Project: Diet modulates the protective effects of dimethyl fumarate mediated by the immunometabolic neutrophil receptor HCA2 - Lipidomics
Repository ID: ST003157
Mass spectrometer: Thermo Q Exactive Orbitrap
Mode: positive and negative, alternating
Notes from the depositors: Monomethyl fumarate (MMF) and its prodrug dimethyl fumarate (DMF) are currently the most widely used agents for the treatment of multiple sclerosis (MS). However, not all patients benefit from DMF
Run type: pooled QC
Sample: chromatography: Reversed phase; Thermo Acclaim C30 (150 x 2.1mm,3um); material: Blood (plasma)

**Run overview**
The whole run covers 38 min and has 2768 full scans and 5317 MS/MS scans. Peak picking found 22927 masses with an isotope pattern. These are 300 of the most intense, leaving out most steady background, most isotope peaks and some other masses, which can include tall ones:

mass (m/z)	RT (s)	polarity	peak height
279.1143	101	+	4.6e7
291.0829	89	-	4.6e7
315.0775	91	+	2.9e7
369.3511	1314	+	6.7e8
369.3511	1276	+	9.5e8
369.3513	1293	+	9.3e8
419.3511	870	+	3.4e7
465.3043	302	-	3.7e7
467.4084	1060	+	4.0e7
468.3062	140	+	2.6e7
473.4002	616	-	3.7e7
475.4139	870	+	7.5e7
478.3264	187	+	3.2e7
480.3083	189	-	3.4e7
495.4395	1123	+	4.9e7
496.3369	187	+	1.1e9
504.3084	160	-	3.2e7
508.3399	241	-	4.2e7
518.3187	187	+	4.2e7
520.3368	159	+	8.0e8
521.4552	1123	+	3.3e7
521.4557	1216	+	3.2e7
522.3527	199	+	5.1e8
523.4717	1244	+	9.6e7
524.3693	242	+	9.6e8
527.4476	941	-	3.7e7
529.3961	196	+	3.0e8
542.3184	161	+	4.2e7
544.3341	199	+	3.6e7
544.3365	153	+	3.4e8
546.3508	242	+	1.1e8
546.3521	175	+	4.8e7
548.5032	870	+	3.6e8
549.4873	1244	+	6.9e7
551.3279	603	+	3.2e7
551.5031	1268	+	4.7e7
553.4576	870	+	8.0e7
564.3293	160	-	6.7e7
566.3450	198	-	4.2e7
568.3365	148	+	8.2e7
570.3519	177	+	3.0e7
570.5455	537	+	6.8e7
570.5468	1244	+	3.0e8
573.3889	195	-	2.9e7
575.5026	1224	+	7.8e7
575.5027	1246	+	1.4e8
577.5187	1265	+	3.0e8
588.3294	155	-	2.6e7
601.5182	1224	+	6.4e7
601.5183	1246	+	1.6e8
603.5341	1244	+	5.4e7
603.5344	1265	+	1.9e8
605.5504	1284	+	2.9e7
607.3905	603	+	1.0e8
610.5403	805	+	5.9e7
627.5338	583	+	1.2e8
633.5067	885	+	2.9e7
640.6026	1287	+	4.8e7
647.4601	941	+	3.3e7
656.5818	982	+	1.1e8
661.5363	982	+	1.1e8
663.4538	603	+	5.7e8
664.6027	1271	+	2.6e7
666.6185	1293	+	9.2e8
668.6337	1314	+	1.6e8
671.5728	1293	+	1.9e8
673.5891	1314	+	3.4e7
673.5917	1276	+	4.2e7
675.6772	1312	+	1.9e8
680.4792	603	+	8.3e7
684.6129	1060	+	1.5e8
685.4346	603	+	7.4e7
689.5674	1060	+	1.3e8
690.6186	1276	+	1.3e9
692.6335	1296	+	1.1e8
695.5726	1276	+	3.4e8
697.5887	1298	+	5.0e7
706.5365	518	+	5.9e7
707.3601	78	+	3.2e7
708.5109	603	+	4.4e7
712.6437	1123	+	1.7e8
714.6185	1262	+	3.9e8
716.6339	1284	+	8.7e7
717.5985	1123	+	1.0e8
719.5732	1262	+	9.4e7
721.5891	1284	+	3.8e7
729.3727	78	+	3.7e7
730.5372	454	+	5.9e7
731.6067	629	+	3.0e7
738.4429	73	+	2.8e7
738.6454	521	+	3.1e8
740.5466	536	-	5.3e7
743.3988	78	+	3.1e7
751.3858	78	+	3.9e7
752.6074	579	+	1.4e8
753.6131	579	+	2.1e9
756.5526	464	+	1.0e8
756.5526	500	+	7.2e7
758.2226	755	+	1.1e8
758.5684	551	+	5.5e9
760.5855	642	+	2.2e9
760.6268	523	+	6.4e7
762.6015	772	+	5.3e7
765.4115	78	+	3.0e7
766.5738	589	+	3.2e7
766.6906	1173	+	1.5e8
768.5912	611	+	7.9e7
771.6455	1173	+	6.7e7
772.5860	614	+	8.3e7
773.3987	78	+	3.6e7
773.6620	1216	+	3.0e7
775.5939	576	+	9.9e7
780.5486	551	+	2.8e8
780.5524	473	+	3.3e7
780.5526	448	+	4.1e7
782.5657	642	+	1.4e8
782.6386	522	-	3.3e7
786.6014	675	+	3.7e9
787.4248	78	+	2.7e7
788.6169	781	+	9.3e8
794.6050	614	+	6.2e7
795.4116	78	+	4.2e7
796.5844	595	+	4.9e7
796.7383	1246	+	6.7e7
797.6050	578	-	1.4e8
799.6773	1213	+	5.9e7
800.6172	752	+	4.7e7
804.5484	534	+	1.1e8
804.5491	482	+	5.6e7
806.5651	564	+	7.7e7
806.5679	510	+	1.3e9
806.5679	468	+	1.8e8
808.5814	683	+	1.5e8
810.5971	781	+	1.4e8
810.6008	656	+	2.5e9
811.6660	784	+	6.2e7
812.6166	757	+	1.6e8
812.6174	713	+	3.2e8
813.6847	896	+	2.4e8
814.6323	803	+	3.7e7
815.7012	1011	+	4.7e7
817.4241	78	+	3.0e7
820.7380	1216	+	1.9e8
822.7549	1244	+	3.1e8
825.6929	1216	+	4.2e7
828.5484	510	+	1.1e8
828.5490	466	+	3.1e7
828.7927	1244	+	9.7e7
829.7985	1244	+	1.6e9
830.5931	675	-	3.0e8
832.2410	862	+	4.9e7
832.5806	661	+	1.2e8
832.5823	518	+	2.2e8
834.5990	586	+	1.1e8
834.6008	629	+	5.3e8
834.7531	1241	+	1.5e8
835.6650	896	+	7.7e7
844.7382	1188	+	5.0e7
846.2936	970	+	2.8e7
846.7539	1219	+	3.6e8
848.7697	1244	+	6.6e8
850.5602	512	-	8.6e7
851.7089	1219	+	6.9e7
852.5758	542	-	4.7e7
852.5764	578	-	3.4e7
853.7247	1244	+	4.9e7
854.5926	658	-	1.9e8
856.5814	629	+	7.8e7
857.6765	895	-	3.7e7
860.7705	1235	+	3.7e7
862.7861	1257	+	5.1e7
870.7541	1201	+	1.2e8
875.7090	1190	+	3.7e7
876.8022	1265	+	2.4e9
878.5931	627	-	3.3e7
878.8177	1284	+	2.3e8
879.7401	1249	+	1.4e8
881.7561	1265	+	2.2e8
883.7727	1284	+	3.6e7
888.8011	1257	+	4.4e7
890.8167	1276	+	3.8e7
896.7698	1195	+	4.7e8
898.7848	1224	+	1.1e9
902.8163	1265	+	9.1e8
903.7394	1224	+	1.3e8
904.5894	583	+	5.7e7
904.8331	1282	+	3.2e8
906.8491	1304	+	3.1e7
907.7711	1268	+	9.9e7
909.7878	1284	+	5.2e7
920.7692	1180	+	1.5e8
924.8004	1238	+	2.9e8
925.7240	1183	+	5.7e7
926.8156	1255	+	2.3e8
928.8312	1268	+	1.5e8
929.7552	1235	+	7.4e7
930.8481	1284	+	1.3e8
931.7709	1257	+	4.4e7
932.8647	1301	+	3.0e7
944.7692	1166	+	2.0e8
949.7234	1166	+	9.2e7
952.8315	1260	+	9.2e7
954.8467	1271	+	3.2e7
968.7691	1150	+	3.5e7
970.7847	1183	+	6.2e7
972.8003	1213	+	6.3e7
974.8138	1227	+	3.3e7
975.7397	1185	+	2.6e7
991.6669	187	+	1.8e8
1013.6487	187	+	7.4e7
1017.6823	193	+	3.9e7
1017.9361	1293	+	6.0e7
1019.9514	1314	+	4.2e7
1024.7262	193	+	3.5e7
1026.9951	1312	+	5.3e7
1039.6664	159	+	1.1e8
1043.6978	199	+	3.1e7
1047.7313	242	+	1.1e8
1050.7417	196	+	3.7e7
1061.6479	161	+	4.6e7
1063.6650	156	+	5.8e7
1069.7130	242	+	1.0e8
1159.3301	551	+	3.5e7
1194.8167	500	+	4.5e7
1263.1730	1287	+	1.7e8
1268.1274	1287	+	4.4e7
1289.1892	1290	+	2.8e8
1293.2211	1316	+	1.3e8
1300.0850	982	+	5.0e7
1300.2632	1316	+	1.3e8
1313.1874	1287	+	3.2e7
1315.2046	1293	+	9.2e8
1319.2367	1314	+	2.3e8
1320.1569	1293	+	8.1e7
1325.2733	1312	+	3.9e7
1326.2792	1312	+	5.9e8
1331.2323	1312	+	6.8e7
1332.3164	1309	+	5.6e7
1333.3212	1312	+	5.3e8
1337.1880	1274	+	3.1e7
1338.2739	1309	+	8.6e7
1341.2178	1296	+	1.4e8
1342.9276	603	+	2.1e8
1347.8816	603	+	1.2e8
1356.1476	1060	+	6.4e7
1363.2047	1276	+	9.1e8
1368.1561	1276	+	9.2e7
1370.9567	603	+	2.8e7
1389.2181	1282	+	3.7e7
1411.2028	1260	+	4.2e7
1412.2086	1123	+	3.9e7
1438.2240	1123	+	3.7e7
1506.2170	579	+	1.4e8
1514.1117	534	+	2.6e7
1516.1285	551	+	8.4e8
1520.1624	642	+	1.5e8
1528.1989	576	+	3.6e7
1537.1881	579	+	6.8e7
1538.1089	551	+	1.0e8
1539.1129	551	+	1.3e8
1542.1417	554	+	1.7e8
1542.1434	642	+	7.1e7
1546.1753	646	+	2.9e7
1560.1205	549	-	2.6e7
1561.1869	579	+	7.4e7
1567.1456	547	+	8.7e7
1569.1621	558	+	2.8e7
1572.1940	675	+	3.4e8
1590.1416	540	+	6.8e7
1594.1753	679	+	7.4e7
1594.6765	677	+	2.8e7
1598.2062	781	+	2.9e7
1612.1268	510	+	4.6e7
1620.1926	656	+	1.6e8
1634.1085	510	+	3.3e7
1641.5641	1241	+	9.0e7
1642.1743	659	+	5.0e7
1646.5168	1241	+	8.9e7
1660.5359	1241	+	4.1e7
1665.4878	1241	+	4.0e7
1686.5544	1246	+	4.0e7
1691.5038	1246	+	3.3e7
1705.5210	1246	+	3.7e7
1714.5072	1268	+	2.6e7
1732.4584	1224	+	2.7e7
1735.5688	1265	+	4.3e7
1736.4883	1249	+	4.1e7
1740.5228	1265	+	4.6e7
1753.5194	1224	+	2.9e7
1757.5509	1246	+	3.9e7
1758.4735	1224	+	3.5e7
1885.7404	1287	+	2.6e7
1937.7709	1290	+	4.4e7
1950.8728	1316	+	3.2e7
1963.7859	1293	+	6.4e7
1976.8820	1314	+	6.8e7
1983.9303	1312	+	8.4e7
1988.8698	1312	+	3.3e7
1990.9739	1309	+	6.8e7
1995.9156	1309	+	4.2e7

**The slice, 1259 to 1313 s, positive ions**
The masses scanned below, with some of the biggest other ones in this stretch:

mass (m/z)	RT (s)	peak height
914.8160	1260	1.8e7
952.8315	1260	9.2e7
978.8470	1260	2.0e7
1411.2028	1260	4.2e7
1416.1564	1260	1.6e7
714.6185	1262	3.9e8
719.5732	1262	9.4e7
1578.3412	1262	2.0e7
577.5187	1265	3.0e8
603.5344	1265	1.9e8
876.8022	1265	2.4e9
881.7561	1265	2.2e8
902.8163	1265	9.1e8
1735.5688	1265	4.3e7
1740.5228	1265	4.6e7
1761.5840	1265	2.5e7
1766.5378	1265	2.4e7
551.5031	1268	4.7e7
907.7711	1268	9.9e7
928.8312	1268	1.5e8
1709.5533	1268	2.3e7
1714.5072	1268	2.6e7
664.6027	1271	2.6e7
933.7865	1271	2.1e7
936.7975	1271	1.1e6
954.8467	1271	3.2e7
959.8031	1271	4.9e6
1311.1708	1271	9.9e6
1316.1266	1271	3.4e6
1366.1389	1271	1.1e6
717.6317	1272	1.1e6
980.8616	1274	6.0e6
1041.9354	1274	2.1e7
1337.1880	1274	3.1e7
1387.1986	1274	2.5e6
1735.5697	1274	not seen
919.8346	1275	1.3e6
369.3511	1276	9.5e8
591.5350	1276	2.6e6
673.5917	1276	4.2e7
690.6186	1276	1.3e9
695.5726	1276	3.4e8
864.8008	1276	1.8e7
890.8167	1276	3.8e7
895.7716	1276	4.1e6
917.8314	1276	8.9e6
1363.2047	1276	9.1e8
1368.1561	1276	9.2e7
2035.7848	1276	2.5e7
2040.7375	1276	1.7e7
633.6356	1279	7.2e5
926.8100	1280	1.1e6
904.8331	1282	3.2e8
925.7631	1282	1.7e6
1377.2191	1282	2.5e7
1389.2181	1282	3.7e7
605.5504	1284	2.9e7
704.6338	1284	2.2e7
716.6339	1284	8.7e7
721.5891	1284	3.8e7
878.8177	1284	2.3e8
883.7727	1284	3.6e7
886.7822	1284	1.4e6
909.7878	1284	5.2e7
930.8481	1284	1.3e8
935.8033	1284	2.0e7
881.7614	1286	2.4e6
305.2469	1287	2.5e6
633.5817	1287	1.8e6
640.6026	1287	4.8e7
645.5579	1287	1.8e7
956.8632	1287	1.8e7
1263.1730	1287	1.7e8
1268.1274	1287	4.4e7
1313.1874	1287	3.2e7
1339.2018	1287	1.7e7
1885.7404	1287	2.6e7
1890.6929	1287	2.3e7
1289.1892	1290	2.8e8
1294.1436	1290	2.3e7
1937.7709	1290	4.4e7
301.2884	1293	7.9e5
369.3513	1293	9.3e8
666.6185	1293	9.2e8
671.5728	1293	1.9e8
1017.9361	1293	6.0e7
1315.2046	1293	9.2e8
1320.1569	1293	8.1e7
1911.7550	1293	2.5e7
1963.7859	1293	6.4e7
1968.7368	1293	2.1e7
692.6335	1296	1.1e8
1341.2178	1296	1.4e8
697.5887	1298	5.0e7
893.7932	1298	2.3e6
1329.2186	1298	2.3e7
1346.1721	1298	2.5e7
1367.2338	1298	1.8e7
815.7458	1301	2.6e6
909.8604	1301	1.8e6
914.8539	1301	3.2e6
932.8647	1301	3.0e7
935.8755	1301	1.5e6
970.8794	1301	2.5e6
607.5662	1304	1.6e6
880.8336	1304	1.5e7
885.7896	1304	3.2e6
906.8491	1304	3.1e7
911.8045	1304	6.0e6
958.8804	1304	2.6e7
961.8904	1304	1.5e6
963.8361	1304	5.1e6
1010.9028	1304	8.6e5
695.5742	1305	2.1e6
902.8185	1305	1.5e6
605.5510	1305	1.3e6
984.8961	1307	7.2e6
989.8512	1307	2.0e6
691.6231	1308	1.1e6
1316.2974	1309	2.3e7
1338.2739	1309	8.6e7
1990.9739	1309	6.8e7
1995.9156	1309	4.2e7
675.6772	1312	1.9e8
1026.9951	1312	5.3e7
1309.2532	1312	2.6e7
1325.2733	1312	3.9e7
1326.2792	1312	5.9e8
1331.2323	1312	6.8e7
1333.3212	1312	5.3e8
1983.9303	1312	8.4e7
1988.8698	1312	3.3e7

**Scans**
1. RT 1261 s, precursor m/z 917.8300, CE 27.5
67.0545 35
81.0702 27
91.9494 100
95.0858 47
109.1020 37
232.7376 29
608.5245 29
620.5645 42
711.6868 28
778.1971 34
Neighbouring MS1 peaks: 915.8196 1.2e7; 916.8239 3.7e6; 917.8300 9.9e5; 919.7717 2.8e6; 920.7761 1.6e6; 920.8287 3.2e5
No formula scored well. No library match.

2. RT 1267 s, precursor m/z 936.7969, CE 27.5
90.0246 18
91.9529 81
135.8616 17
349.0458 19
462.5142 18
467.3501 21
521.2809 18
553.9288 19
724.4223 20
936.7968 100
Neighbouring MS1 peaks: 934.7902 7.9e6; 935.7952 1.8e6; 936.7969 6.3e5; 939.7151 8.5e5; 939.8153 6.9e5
Best ion formula, uncertain: C58H107NNaO6+. This ion alone may not settle the call.

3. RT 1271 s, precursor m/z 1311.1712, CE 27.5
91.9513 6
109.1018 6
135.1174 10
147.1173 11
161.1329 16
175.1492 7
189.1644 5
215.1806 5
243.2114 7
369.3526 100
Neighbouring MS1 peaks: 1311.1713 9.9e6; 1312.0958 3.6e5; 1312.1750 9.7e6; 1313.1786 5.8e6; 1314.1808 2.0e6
Likely the lipid CE 18:3 (C45H74O2, [2M+NH4]+). This ion alone may not settle the call. Confidence 0.83.
Annotated peaks:
109.1018 C8H13+
135.1174 C10H15+
147.1173 C11H15+
161.1329 C12H17+
175.1492 C13H19+
189.1644 C14H21+
215.1806 C16H23+
243.2114 C18H27+
369.3526 C27H45+

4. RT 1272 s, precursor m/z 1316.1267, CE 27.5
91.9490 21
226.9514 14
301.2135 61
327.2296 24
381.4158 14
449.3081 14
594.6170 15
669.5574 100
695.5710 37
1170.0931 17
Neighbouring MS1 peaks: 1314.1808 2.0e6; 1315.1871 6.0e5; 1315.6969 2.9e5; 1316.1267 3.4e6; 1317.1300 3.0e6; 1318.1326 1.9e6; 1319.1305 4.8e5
Elutes with scan 3, and together they fit one molecule, C45H74O2, as [2M+NH4]+ there and [2M+Na]+ here. So this ion is probably C90H148NaO4+.

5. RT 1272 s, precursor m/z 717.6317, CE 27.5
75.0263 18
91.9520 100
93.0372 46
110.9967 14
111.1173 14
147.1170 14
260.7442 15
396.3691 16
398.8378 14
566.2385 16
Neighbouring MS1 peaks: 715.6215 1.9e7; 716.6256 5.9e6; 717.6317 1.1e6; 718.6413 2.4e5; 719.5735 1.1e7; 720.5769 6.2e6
No formula scored well. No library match.

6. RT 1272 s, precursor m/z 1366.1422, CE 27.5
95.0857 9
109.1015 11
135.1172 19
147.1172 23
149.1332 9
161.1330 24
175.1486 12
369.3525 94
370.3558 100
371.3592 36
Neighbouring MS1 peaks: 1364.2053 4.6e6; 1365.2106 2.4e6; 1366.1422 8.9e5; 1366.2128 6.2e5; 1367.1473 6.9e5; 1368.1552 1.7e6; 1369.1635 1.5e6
No formula scored well. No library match.

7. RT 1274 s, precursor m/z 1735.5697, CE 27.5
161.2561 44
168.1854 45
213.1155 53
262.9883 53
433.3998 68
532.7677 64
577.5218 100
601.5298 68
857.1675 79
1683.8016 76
Composition C110H208NO12+; not identified further. This ion alone may not settle the call. Much of the strong signal is not assigned to this ion.

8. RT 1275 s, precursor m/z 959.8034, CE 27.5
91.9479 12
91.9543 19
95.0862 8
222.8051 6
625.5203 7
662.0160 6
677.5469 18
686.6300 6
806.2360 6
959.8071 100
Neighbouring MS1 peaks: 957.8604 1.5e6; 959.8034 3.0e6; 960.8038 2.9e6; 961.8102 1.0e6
Composition C61H108NaO6+; not identified further. A better scan would help confirm this.

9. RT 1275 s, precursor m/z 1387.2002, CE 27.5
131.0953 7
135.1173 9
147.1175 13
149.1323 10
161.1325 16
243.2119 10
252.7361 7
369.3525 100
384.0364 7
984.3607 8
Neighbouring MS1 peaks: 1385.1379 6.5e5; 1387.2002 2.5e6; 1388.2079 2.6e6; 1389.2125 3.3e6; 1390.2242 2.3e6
Best ion formula, uncertain: C96H156NO4+. This ion alone may not settle the call. Confidence 0.65.
Annotated peaks:
135.1173 C10H15+
147.1175 C11H15+
149.1323 C11H17+
161.1325 C12H17+
243.2119 C18H27+
369.3525 C27H45+

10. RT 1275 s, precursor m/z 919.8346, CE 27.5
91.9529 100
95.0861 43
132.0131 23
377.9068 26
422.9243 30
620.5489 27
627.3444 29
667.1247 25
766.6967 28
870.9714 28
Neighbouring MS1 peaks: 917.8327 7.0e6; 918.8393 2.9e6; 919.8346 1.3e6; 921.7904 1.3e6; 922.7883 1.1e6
No formula scored well. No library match.

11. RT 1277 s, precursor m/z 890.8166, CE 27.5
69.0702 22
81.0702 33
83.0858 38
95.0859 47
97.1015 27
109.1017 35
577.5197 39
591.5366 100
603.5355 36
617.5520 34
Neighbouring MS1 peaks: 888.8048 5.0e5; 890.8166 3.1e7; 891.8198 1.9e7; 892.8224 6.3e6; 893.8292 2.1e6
Lipid: TG 53:2 (C56H104O6, [M+NH4]+). Sum composition; the individual chains are not resolved.
Annotated peaks:
69.0702 C5H9+
81.0702 C6H9+
83.0858 C6H11+
95.0859 C7H11+
97.1015 C7H13+
109.1017 C8H13+
577.5197 C37H69O4+
591.5366 C38H71O4+
603.5355 C39H71O4+
617.5520 C40H73O4+

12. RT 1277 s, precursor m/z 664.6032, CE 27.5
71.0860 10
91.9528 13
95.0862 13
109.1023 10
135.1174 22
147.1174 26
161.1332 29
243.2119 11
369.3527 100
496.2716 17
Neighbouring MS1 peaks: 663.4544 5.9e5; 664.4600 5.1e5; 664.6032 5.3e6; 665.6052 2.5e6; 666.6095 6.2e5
Comes out with scan 3, and the two masses fit one molecule, C45H74O2, as [2M+NH4]+ there and [M+NH4]+ here. Fragments are those of a cholesteryl ester. Mass fits CE 18:3, C45H74O2, as [M+NH4]+. The chain is known only by its carbons and double bonds.
Annotated peaks:
71.0860 C5H11+
95.0862 C7H11+
109.1023 C8H13+
135.1174 C10H15+
147.1174 C11H15+
161.1332 C12H17+
243.2119 C18H27+
369.3527 C27H45+

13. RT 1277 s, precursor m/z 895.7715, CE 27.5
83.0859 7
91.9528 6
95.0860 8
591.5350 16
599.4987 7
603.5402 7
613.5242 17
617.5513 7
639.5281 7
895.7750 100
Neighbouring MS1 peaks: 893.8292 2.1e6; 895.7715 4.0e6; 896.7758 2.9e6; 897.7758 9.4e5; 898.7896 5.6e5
Appears at about the same time as scan 11, and the two masses fit one molecule, C56H104O6, as [M+NH4]+ there and [M+Na]+ here. So this ion is probably C56H104NaO6+.
Annotated peaks:
83.0859 C6H11+
95.0860 C7H11+
603.5402 C39H71O4+
613.5242 C40H69O4+
895.7750 C56H104NaO6+ precursor

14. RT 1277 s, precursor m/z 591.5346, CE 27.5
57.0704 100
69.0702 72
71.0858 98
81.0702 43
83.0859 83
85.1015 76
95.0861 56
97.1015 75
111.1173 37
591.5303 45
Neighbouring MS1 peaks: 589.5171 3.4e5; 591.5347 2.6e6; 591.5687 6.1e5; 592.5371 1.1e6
Appears at about the same time as scan 11, which has this ion among its fragments, so it may be a piece broken off in the ion source. Without that clue: Composition C38H71O4+; not identified further. Confidence 1.00.
Annotated peaks:
57.0704 C4H9+
69.0702 C5H9+
71.0858 C5H11+
81.0702 C6H9+
83.0859 C6H11+
85.1015 C6H13+
95.0861 C7H11+
97.1015 C7H13+
111.1173 C8H15+
591.5303 C38H71O4+ precursor

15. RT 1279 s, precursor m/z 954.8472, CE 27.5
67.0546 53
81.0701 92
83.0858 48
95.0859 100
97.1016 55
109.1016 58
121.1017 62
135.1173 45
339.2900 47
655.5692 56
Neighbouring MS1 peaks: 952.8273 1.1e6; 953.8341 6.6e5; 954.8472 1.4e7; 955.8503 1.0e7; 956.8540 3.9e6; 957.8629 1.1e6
Composition C61H112NO6+; not identified further. Confidence 0.99.
Annotated peaks:
67.0546 C5H7+
81.0701 C6H9+
83.0858 C6H11+
95.0859 C7H11+
97.1016 C7H13+
109.1016 C8H13+
121.1017 C9H13+
135.1173 C10H15+
339.2900 C21H39O3+
655.5692 C43H75O4+

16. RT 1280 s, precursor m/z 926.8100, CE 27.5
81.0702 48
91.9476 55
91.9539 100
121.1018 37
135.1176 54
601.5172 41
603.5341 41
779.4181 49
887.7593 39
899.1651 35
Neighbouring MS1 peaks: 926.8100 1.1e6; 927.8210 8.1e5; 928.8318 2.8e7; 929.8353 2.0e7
Composition C59H108NO6+; not identified further. A better scan would help confirm this. Much of the strong signal is not assigned to this ion.

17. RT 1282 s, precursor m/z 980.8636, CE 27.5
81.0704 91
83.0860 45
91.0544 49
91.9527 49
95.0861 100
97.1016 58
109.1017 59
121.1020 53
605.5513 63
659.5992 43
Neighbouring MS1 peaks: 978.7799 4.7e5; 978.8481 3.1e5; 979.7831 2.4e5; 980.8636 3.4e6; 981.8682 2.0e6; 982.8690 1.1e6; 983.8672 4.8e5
Composition C63H114NO6+; not identified further. Confidence 0.93.
Annotated peaks:
81.0704 C6H9+
83.0860 C6H11+
91.0544 C7H7+
95.0861 C7H11+
97.1016 C7H13+
109.1017 C8H13+
121.1020 C9H13+
605.5513 C39H73O4+
659.5992 C43H79O4+

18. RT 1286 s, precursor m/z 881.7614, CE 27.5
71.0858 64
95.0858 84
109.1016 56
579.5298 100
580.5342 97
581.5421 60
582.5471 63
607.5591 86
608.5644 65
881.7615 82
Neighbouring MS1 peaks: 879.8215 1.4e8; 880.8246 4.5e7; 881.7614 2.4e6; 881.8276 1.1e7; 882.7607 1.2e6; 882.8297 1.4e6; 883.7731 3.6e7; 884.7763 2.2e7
Best ion formula, uncertain: C55H102NaO6+. Confidence 0.75. Likely class: Glycerolipids. The spectrum may be mixed.
Annotated peaks:
71.0858 C5H11+
95.0858 C7H11+
109.1016 C8H13+
881.7615 C55H102NaO6+ precursor

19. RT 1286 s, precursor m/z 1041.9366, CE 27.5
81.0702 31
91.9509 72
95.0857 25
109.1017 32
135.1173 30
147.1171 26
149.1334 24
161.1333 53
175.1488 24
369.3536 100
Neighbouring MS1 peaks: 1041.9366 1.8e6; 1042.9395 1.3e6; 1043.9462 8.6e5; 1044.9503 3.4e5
No formula scored well. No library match.

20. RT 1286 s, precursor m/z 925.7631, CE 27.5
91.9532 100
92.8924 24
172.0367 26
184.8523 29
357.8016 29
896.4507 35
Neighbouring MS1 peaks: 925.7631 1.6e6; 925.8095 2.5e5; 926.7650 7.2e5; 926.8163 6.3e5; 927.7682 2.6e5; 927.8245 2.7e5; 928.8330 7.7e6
Composition C57H106KO6+; not identified further. This ion alone may not settle the call. Much of the strong signal is not assigned to this ion.

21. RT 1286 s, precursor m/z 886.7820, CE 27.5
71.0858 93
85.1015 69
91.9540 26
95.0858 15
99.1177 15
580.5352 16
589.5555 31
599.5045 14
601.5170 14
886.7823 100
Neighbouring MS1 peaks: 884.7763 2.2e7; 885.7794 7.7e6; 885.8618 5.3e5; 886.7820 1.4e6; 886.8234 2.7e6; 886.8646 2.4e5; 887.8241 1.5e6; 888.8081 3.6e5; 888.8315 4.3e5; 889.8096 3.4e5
Composition C54H105NNaO6+; not identified further. This ion alone may not settle the call. Confidence 0.94.
Annotated peaks:
71.0858 C5H11+
85.1015 C6H13+
95.0858 C7H11+
99.1177 C7H15+
580.5352 C36H70NO4+
599.5045 C37H68NaO4+
601.5170 C37H70NaO4+
886.7823 C54H105NNaO6+ precursor

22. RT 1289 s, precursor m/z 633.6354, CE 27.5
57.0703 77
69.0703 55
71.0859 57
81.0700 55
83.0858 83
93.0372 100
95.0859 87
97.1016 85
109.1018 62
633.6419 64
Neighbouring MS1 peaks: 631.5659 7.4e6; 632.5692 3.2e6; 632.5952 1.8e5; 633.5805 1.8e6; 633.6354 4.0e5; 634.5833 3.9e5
No formula scored well. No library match. The spectrum may be mixed.

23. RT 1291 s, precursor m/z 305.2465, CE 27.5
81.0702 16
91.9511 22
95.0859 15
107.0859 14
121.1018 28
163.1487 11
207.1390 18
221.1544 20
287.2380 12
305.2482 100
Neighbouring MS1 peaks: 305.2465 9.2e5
Composition C20H33O2+; not identified further. Confidence 1.00.
Annotated peaks:
81.0702 C6H9+
95.0859 C7H11+
107.0859 C8H11+ loss of C12H22O2
121.1018 C9H13+ loss of C11H20O2
163.1487 C12H19+ loss of C8H14O2
207.1390 C13H19O2+ loss of C7H14
221.1544 C14H21O2+ loss of C6H12
287.2380 C20H31O+ loss of H2O
305.2482 C20H33O2+ precursor

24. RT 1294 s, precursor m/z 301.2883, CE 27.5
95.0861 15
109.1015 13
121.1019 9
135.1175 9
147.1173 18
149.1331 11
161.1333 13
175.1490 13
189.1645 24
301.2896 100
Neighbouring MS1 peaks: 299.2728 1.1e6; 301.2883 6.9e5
Composition C22H37+; not identified further. Confidence 0.97.
Annotated peaks:
95.0861 C7H11+
109.1015 C8H13+ loss of C14H24
121.1019 C9H13+ loss of C13H24
135.1175 C10H15+ loss of C12H22
147.1173 C11H15+ loss of C11H22
149.1331 C11H17+ loss of C11H20
161.1333 C12H17+ loss of C10H20
175.1490 C13H19+ loss of C9H18
189.1645 C14H21+ loss of C8H16
301.2896 C22H37+ precursor

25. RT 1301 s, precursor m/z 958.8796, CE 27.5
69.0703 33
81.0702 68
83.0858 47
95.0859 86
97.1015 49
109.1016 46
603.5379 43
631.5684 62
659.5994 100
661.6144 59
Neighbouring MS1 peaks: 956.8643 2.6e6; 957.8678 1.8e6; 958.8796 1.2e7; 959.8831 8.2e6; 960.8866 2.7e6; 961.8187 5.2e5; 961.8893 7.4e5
triacylglycerol; TG 58:3; C61H112O6; [M+NH4]+. Sum composition; the individual chains are not resolved.
Annotated peaks:
69.0703 C5H9+
81.0702 C6H9+
83.0858 C6H11+
95.0859 C7H11+
97.1015 C7H13+
109.1016 C8H13+
603.5379 C39H71O4+
631.5684 C41H75O4+
659.5994 C43H79O4+
661.6144 C43H81O4+

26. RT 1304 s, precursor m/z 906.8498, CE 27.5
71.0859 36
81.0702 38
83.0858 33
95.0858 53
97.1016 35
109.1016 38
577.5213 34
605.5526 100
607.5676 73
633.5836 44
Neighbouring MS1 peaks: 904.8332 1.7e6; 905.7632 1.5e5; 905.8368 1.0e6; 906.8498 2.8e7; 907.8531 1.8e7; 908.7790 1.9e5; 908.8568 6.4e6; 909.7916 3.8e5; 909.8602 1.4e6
Level 3: TG 54:1 | C57H108O6 | [M+NH4]+.
Annotated peaks:
71.0859 C5H11+
81.0702 C6H9+
83.0858 C6H11+
95.0858 C7H11+
97.1016 C7H13+
109.1016 C8H13+
577.5213 C37H69O4+
605.5526 C39H73O4+
607.5676 C39H75O4+
633.5836 C41H77O4+

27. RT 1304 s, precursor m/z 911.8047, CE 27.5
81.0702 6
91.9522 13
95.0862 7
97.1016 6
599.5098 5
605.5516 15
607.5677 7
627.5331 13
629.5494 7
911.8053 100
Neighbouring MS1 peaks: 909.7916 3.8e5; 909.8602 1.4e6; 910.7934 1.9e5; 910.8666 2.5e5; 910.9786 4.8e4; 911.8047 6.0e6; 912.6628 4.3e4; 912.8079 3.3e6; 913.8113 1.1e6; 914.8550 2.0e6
Comes out with scan 26, and the two masses fit one molecule, C57H108O6, as [M+NH4]+ there and [M+Na]+ here. From this scan alone: Best ion formula, uncertain: C59H107O6+.
Annotated peaks:
81.0702 C6H9+
95.0862 C7H11+
97.1016 C7H13+
599.5098 C39H67O4+
605.5516 C39H73O4+
607.5677 C39H75O4+
627.5331 C41H71O4+
629.5494 C41H73O4+
911.8053 C59H107O6+ precursor

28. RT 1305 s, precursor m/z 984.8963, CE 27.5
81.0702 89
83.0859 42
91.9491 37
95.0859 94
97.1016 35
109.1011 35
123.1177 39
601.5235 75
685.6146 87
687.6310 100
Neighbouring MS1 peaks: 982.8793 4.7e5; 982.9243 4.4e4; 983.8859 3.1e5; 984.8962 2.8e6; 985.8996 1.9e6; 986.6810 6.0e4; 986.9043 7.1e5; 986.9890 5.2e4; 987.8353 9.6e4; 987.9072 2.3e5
Lipid: TG 60:4 (C63H114O6, [M+NH4]+). Only the total of carbons and double bonds is known.
Annotated peaks:
81.0702 C6H9+
83.0859 C6H11+
95.0859 C7H11+
97.1016 C7H13+
109.1011 C8H13+
123.1177 C9H15+
601.5235 C39H69O4+
685.6146 C45H81O4+
687.6310 C45H83O4+

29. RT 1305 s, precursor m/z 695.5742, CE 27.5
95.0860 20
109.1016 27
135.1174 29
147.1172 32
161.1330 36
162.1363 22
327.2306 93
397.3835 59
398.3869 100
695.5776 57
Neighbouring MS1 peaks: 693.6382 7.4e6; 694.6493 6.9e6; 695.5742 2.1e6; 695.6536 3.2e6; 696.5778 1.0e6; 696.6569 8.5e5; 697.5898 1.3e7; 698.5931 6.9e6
Best ion formula, uncertain: C47H76NaO2+. Confidence 0.80. The spectrum may be mixed.
Annotated peaks:
95.0860 C7H11+
109.1016 C8H13+
135.1174 C10H15+
147.1172 C11H15+
161.1330 C12H17+
327.2306 C20H32NaO2+
695.5776 C47H76NaO2+ precursor

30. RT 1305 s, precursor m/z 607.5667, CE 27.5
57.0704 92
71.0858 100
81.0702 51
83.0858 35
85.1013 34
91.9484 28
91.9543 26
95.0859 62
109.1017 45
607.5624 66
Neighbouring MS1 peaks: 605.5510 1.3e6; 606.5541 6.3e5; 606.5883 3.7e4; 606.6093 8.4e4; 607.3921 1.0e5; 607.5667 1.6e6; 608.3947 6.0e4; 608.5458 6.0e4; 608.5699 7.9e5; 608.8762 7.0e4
Comes out with scan 26, which has this ion among its fragments, so it may be a piece formed before the scan. From this scan alone: Tentative formulas, best first: C39H75O4+, score 0.81. If right, neutral C39H74O4, [M+H]+. If C39H75O4+: assigned ions: 109.1017 C8H13+, 95.0859 C7H11+, 85.1013 C6H13+, 83.0858 C6H11+, 81.0702 C6H9+, 71.0858 C5H11+, 57.0704 C4H9+. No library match.

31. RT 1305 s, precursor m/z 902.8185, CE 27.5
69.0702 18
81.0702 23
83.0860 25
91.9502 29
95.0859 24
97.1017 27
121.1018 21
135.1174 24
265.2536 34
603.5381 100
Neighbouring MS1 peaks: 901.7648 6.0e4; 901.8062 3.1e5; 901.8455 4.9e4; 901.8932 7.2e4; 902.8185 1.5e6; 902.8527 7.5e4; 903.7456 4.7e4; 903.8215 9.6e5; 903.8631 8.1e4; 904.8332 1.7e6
Best ion formula, uncertain: C57H108NO6+.
Annotated peaks:
69.0702 C5H9+
81.0702 C6H9+
83.0860 C6H11+
95.0859 C7H11+
97.1017 C7H13+
121.1018 C9H13+
135.1174 C10H15+
265.2536 C18H33O+
603.5381 C39H71O4+

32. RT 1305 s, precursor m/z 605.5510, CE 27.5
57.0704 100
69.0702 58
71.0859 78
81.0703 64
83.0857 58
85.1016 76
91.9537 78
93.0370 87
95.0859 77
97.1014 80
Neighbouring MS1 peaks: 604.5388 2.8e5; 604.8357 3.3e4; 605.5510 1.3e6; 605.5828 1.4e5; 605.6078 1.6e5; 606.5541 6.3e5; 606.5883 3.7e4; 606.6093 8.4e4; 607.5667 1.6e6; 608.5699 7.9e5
No formula scored well. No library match.

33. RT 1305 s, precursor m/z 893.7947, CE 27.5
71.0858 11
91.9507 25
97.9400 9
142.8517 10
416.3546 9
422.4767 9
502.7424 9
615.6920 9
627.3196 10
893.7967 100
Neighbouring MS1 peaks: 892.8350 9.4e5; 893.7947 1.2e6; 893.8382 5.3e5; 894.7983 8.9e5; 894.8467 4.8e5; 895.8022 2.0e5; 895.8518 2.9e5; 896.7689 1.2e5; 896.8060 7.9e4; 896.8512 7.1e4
Composition C57H106NaO5+; not identified further. This ion alone may not settle the call.

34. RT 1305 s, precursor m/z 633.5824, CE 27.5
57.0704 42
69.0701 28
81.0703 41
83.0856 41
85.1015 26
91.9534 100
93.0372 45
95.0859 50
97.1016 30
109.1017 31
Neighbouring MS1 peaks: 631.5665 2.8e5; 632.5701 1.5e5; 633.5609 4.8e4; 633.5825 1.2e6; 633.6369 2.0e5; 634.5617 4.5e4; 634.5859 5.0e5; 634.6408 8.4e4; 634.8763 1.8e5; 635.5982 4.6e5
Composition C41H77O4+; not identified further. A better scan would help confirm this. Confidence 0.91.
Annotated peaks:
57.0704 C4H9+
69.0701 C5H9+
81.0703 C6H9+
83.0856 C6H11+
85.1015 C6H13+
95.0859 C7H11+
97.1016 C7H13+
109.1017 C8H13+

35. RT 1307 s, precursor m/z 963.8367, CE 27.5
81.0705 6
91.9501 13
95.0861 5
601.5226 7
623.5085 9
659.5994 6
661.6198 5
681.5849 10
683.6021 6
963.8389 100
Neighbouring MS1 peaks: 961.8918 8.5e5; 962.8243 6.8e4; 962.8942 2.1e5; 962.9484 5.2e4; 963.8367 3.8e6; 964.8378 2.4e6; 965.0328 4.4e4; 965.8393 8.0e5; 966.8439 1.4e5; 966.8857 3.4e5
Comes out with scan 25, and the two masses fit one molecule, C61H112O6, as [M+NH4]+ there and [M+Na]+ here. The ion is then C61H112NaO6+.
Annotated peaks:
81.0705 C6H9+
95.0861 C7H11+
661.6198 C43H81O4+
963.8389 C61H112NaO6+ precursor

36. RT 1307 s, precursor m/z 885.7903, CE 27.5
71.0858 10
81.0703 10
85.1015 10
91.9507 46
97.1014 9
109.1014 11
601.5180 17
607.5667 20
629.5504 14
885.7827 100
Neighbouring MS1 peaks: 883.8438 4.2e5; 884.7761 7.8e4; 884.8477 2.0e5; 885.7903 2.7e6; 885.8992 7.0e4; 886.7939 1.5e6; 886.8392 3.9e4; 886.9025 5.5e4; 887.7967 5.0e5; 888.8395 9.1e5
No formula scored well. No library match.

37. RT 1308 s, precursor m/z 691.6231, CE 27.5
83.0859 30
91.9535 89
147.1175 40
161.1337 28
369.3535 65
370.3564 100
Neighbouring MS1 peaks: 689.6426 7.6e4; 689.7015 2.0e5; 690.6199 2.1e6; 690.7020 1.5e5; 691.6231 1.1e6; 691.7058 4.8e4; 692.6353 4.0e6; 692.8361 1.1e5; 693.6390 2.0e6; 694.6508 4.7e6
Composition C47H80NO2+; not identified further. What was isolated is the M+1 isotope of that ion.

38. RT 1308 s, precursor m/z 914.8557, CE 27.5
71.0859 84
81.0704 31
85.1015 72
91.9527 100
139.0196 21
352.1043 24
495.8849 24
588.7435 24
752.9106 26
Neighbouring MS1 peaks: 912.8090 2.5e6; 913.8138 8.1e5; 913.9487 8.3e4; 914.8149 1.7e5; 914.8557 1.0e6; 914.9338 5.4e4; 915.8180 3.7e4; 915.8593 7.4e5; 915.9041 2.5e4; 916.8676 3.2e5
Composition C59H112NO5+; not identified further. A better scan would help confirm this.

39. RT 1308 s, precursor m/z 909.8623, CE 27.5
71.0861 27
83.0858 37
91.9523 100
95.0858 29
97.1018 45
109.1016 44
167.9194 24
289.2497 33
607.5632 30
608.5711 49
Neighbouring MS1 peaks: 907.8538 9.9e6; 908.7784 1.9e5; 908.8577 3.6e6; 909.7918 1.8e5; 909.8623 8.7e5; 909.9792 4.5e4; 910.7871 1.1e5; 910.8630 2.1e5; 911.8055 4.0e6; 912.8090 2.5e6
Composition C56H113N2O6+; not identified further. This ion alone may not settle the call.

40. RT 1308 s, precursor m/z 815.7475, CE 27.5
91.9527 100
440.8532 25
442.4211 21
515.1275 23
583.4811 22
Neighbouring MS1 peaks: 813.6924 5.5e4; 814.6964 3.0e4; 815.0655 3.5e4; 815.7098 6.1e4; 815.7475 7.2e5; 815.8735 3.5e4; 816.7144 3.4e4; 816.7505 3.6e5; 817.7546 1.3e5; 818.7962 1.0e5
Best ion formula, uncertain: C51H100NaO5+. This ion alone may not settle the call. Much of the strong signal is not assigned to this ion.

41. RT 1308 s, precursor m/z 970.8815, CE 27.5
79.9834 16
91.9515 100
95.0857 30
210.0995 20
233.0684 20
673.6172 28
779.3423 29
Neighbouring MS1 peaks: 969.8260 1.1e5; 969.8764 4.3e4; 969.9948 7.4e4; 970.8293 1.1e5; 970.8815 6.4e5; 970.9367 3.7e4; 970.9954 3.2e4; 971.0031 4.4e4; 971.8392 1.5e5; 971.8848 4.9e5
Best ion formula, uncertain: C62H116NO6+. Much of the strong signal is not assigned to this ion.

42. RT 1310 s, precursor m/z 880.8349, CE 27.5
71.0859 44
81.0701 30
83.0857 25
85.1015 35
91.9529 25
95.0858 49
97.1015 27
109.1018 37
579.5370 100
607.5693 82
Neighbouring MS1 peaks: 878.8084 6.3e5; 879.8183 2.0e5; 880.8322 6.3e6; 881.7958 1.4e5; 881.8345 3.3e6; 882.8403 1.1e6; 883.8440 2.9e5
Level 3: TG 52:0 | C55H106O6 | [M+NH4]+.
Annotated peaks:
71.0859 C5H11+
81.0701 C6H9+
83.0857 C6H11+
85.1015 C6H13+
95.0858 C7H11+
97.1015 C7H13+
109.1018 C8H13+
579.5370 C37H71O4+
607.5693 C39H75O4+

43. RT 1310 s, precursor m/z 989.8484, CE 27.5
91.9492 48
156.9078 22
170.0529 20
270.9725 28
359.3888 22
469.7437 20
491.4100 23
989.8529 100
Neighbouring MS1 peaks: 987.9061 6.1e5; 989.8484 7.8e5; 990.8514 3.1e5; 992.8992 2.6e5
Comes out with scan 28, and together they fit one molecule, C63H114O6, as [M+NH4]+ there and [M+Na]+ here. That would make the ion C63H114NaO6+.

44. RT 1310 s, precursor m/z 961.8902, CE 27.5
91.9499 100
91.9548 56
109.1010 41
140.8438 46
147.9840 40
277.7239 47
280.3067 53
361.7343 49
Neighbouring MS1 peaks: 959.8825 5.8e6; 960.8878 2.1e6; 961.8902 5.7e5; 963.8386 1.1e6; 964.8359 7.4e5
Best ion formula, uncertain: C60H117N2O6+. This ion alone may not settle the call. Much of the strong signal is not assigned to this ion.

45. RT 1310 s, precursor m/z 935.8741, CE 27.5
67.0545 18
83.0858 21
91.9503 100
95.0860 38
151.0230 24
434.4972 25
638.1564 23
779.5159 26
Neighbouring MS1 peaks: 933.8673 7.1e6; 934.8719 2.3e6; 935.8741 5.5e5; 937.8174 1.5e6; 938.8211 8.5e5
Best ion formula, uncertain: C58H115N2O6+. This ion alone may not settle the call. Much of the strong signal is not assigned to this ion.

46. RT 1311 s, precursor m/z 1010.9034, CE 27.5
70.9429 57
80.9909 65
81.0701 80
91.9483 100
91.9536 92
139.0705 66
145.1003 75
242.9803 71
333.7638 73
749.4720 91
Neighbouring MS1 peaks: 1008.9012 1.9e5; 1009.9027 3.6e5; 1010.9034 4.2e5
Best ion formula, uncertain: C65H120NO6+. A better scan would help confirm this. Much of the strong signal is not assigned to this ion.

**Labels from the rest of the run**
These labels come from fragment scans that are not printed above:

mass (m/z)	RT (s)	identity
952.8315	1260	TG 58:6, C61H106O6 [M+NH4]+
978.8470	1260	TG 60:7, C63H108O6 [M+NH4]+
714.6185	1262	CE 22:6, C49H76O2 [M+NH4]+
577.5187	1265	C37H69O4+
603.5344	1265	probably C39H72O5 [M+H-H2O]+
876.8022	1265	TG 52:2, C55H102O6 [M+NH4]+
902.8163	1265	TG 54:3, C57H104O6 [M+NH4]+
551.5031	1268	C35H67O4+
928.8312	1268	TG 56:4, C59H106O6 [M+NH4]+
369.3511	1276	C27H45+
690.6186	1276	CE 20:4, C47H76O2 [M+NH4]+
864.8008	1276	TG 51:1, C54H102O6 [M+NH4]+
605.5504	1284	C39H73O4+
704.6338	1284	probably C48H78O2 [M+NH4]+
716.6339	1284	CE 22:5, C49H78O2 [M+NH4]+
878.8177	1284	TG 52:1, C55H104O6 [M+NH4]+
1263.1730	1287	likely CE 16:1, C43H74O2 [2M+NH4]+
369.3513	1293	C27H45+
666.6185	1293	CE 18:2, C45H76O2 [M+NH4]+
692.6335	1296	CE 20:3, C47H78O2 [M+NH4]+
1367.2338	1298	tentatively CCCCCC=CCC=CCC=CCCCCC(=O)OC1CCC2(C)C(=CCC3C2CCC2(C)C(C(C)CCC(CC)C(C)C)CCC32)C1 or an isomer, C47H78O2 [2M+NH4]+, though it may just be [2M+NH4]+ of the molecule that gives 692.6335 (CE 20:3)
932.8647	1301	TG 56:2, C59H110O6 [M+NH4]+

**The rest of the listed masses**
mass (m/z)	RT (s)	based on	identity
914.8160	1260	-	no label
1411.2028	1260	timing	probably [2M+NH4]+ of the molecule that gives 714.6185 (CE 22:6)
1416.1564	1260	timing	probably [2M+Na]+ of the molecule that gives 714.6185 (CE 22:6)
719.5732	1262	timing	probably [M+Na]+ of the molecule that gives 714.6185 (CE 22:6)
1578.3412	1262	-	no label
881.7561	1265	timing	probably [M+Na]+ of the molecule that gives 876.8022 (TG 52:2)
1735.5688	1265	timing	probably [2M+NH4]+ of the molecule that gives 876.8022 (TG 52:2)
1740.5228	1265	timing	probably [2M+Na]+ of the molecule that gives 876.8022 (TG 52:2)
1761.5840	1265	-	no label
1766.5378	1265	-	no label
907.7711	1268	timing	probably [M+Na]+ of the molecule that gives 902.8163 (TG 54:3)
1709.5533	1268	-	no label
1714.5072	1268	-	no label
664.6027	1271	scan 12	CE 18:3, C45H74O2 [M+NH4]+
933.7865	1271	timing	probably [M+Na]+ of the molecule that gives 928.8312 (TG 56:4)
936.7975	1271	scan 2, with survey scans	probably an isotope peak of 933.7865, and not the ion that its scan alone suggests
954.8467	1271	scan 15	C61H112NO6+
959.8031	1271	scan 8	probably C61H108NaO6+
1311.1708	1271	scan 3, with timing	probably [2M+NH4]+ of the molecule that gives 664.6027 (CE 18:3)
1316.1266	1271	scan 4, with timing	probably [2M+Na]+ of the molecule that gives 664.6027 (CE 18:3)
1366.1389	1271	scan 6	no label
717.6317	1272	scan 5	no label
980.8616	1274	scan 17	C63H114NO6+
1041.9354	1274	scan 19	no label
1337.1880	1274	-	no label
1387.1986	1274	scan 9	tentatively C96H156NO4+
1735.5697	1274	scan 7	probably C110H208NO12+ (the spectrum may be mixed) (not in the survey scan, so doubtful)
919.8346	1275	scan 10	no label
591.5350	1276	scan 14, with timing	C38H71O4+, probably an in-source fragment of the molecule that gives 890.8167 (TG 53:2)
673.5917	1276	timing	probably [M+H]+ of the molecule that gives 690.6186 (CE 20:4)
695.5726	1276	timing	probably [M+Na]+ of the molecule that gives 690.6186 (CE 20:4)
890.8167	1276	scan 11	TG 53:2, C56H104O6 [M+NH4]+
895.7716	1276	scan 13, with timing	probably [M+Na]+ of the molecule that gives 890.8167 (TG 53:2)
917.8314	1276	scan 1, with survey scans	probably an isotope peak of 916.8315
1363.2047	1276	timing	probably [2M+NH4]+ of the molecule that gives 690.6186 (CE 20:4)
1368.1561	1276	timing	probably [2M+Na]+ of the molecule that gives 690.6186 (CE 20:4)
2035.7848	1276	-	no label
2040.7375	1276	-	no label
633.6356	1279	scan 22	no label
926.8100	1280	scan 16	probably C59H108NO6+ (the spectrum may be mixed)
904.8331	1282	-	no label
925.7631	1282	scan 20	probably C57H106KO6+ (the spectrum may be mixed)
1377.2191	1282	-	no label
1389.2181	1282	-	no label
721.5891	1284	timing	probably [M+Na]+ of the molecule that gives 716.6339 (CE 22:5)
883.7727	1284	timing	probably [M+Na]+ of the molecule that gives 878.8177 (TG 52:1)
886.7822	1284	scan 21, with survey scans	probably an isotope peak of 883.7727, and not the ion that its scan alone suggests
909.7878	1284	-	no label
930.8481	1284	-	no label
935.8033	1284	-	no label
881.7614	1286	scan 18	tentatively C55H102NaO6+ (the spectrum may be mixed)
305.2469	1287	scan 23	C20H33O2+
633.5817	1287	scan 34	probably C41H77O4+
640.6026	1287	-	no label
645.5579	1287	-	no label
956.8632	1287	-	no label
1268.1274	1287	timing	probably [2M+Na]+ of the molecule that gives 1263.1730 (likely CE 16:1)
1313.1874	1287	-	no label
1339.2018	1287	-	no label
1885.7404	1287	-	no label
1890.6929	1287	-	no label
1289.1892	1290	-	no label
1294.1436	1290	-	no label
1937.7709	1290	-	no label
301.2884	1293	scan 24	C22H37+
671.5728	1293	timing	probably [M+Na]+ of the molecule that gives 666.6185 (CE 18:2)
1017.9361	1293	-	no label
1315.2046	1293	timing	probably [2M+NH4]+ of the molecule that gives 666.6185 (CE 18:2)
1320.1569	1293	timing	probably [2M+Na]+ of the molecule that gives 666.6185 (CE 18:2)
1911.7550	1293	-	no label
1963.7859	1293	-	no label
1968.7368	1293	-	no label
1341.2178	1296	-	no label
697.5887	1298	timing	probably [M+Na]+ of the molecule that gives 692.6335 (CE 20:3)
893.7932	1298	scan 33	probably C57H106NaO5+
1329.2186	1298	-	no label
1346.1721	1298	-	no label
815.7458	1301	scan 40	tentatively C51H100NaO5+ (the spectrum may be mixed)
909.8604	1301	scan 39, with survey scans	probably an isotope peak of 906.8491, and not the ion that its scan alone suggests
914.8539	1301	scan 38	probably C59H112NO5+
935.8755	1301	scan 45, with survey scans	probably an isotope peak of 932.8647, and not the ion that its scan alone suggests
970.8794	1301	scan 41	tentatively C62H116NO6+ (the spectrum may be mixed)
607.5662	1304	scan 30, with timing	probably an in-source fragment of the molecule that gives 906.8491 (TG 54:1)
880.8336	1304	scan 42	TG 52:0, C55H106O6 [M+NH4]+
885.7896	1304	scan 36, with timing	probably [M+Na]+ of the molecule that gives 880.8336 (TG 52:0)
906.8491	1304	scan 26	TG 54:1, C57H108O6 [M+NH4]+
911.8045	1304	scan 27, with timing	tentatively C59H107O6+, though it may just be [M+Na]+ of the molecule that gives 906.8491 (TG 54:1)
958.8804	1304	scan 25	TG 58:3, C61H112O6 [M+NH4]+
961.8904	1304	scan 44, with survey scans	probably an isotope peak of 958.8804, and not the ion that its scan alone suggests
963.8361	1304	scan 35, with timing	probably [M+Na]+ of the molecule that gives 958.8804 (TG 58:3)
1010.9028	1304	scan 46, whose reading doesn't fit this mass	no label
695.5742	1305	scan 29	tentatively C47H76NaO2+ (the spectrum may be mixed)
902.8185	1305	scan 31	tentatively C57H108NO6+
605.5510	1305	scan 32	no label
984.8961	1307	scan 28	TG 60:4, C63H114O6 [M+NH4]+
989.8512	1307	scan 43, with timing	probably [M+Na]+ of the molecule that gives 984.8961 (TG 60:4)
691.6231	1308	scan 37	perhaps an isotope peak of C47H80NO2+
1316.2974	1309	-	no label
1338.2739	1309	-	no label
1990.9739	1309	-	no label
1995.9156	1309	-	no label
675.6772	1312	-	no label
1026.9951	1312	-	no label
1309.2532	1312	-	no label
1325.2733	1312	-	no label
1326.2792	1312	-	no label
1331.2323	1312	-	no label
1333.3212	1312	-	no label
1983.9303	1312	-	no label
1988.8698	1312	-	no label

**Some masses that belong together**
- At 1262 s, 4 masses probably come from one molecule, CE 22:6 (C49H76O2): 714.6185 [M+NH4]+, 719.5732 [M+Na]+, 1416.1564 [2M+Na]+ and 1411.2028 [2M+NH4]+.
- At 1265 s, 4 masses probably come from one molecule, TG 52:2 (C55H102O6): 876.8022 [M+NH4]+, 881.7561 [M+Na]+, 1740.5228 [2M+Na]+ and 1735.5688 [2M+NH4]+.
- At 1265 s, 2 masses probably come from one molecule, TG 54:3 (C57H104O6): 902.8163 [M+NH4]+ and 907.7711 [M+Na]+.
- At 1268 s, 2 masses probably come from one molecule, TG 56:4 (C59H106O6): 928.8312 [M+NH4]+ and 933.7865 [M+Na]+.
- At 1271 s, 3 masses probably come from one molecule, CE 18:3 (C45H74O2): 664.6027 [M+NH4]+, 1316.1266 [2M+Na]+ and 1311.1708 [2M+NH4]+.
- At 1276 s, 3 masses probably come from one molecule, TG 53:2 (C56H104O6): 890.8167 [M+NH4]+, 895.7716 [M+Na]+ and 591.5350 fragment.
- At 1276 s, 5 masses probably come from one molecule, CE 20:4 (C47H76O2): 690.6186 [M+NH4]+, 673.5917 [M+H]+, 695.5726 [M+Na]+, 1368.1561 [2M+Na]+ and 1363.2047 [2M+NH4]+.
- At 1284 s, 2 masses probably come from one molecule, TG 52:1 (C55H104O6): 878.8177 [M+NH4]+ and 883.7727 [M+Na]+.
- At 1284 s, 2 masses probably come from one molecule, CE 22:5 (C49H78O2): 716.6339 [M+NH4]+ and 721.5891 [M+Na]+.
- At 1287 s, 2 masses probably come from one molecule, likely CE 16:1 (C43H74O2): 1263.1730 [2M+NH4]+ and 1268.1274 [2M+Na]+.
- At 1293 s, 4 masses probably come from one molecule, CE 18:2 (C45H76O2): 666.6185 [M+NH4]+, 671.5728 [M+Na]+, 1320.1569 [2M+Na]+ and 1315.2046 [2M+NH4]+.
- At 1296 s, 2 masses probably come from one molecule, CE 20:3 (C47H78O2): 692.6335 [M+NH4]+ and 697.5887 [M+Na]+.
- At 1304 s, 2 masses probably come from one molecule, TG 54:1 (C57H108O6): 906.8491 [M+NH4]+ and 607.5662 fragment.
- At 1304 s, 2 masses probably come from one molecule, TG 58:3 (C61H112O6): 958.8804 [M+NH4]+ and 963.8361 [M+Na]+.
- At 1304 s, 2 masses probably come from one molecule, TG 52:0 (C55H106O6): 880.8336 [M+NH4]+ and 885.7896 [M+Na]+.
- At 1307 s, 2 masses probably come from one molecule, TG 60:4 (C63H114O6): 984.8961 [M+NH4]+ and 989.8512 [M+Na]+.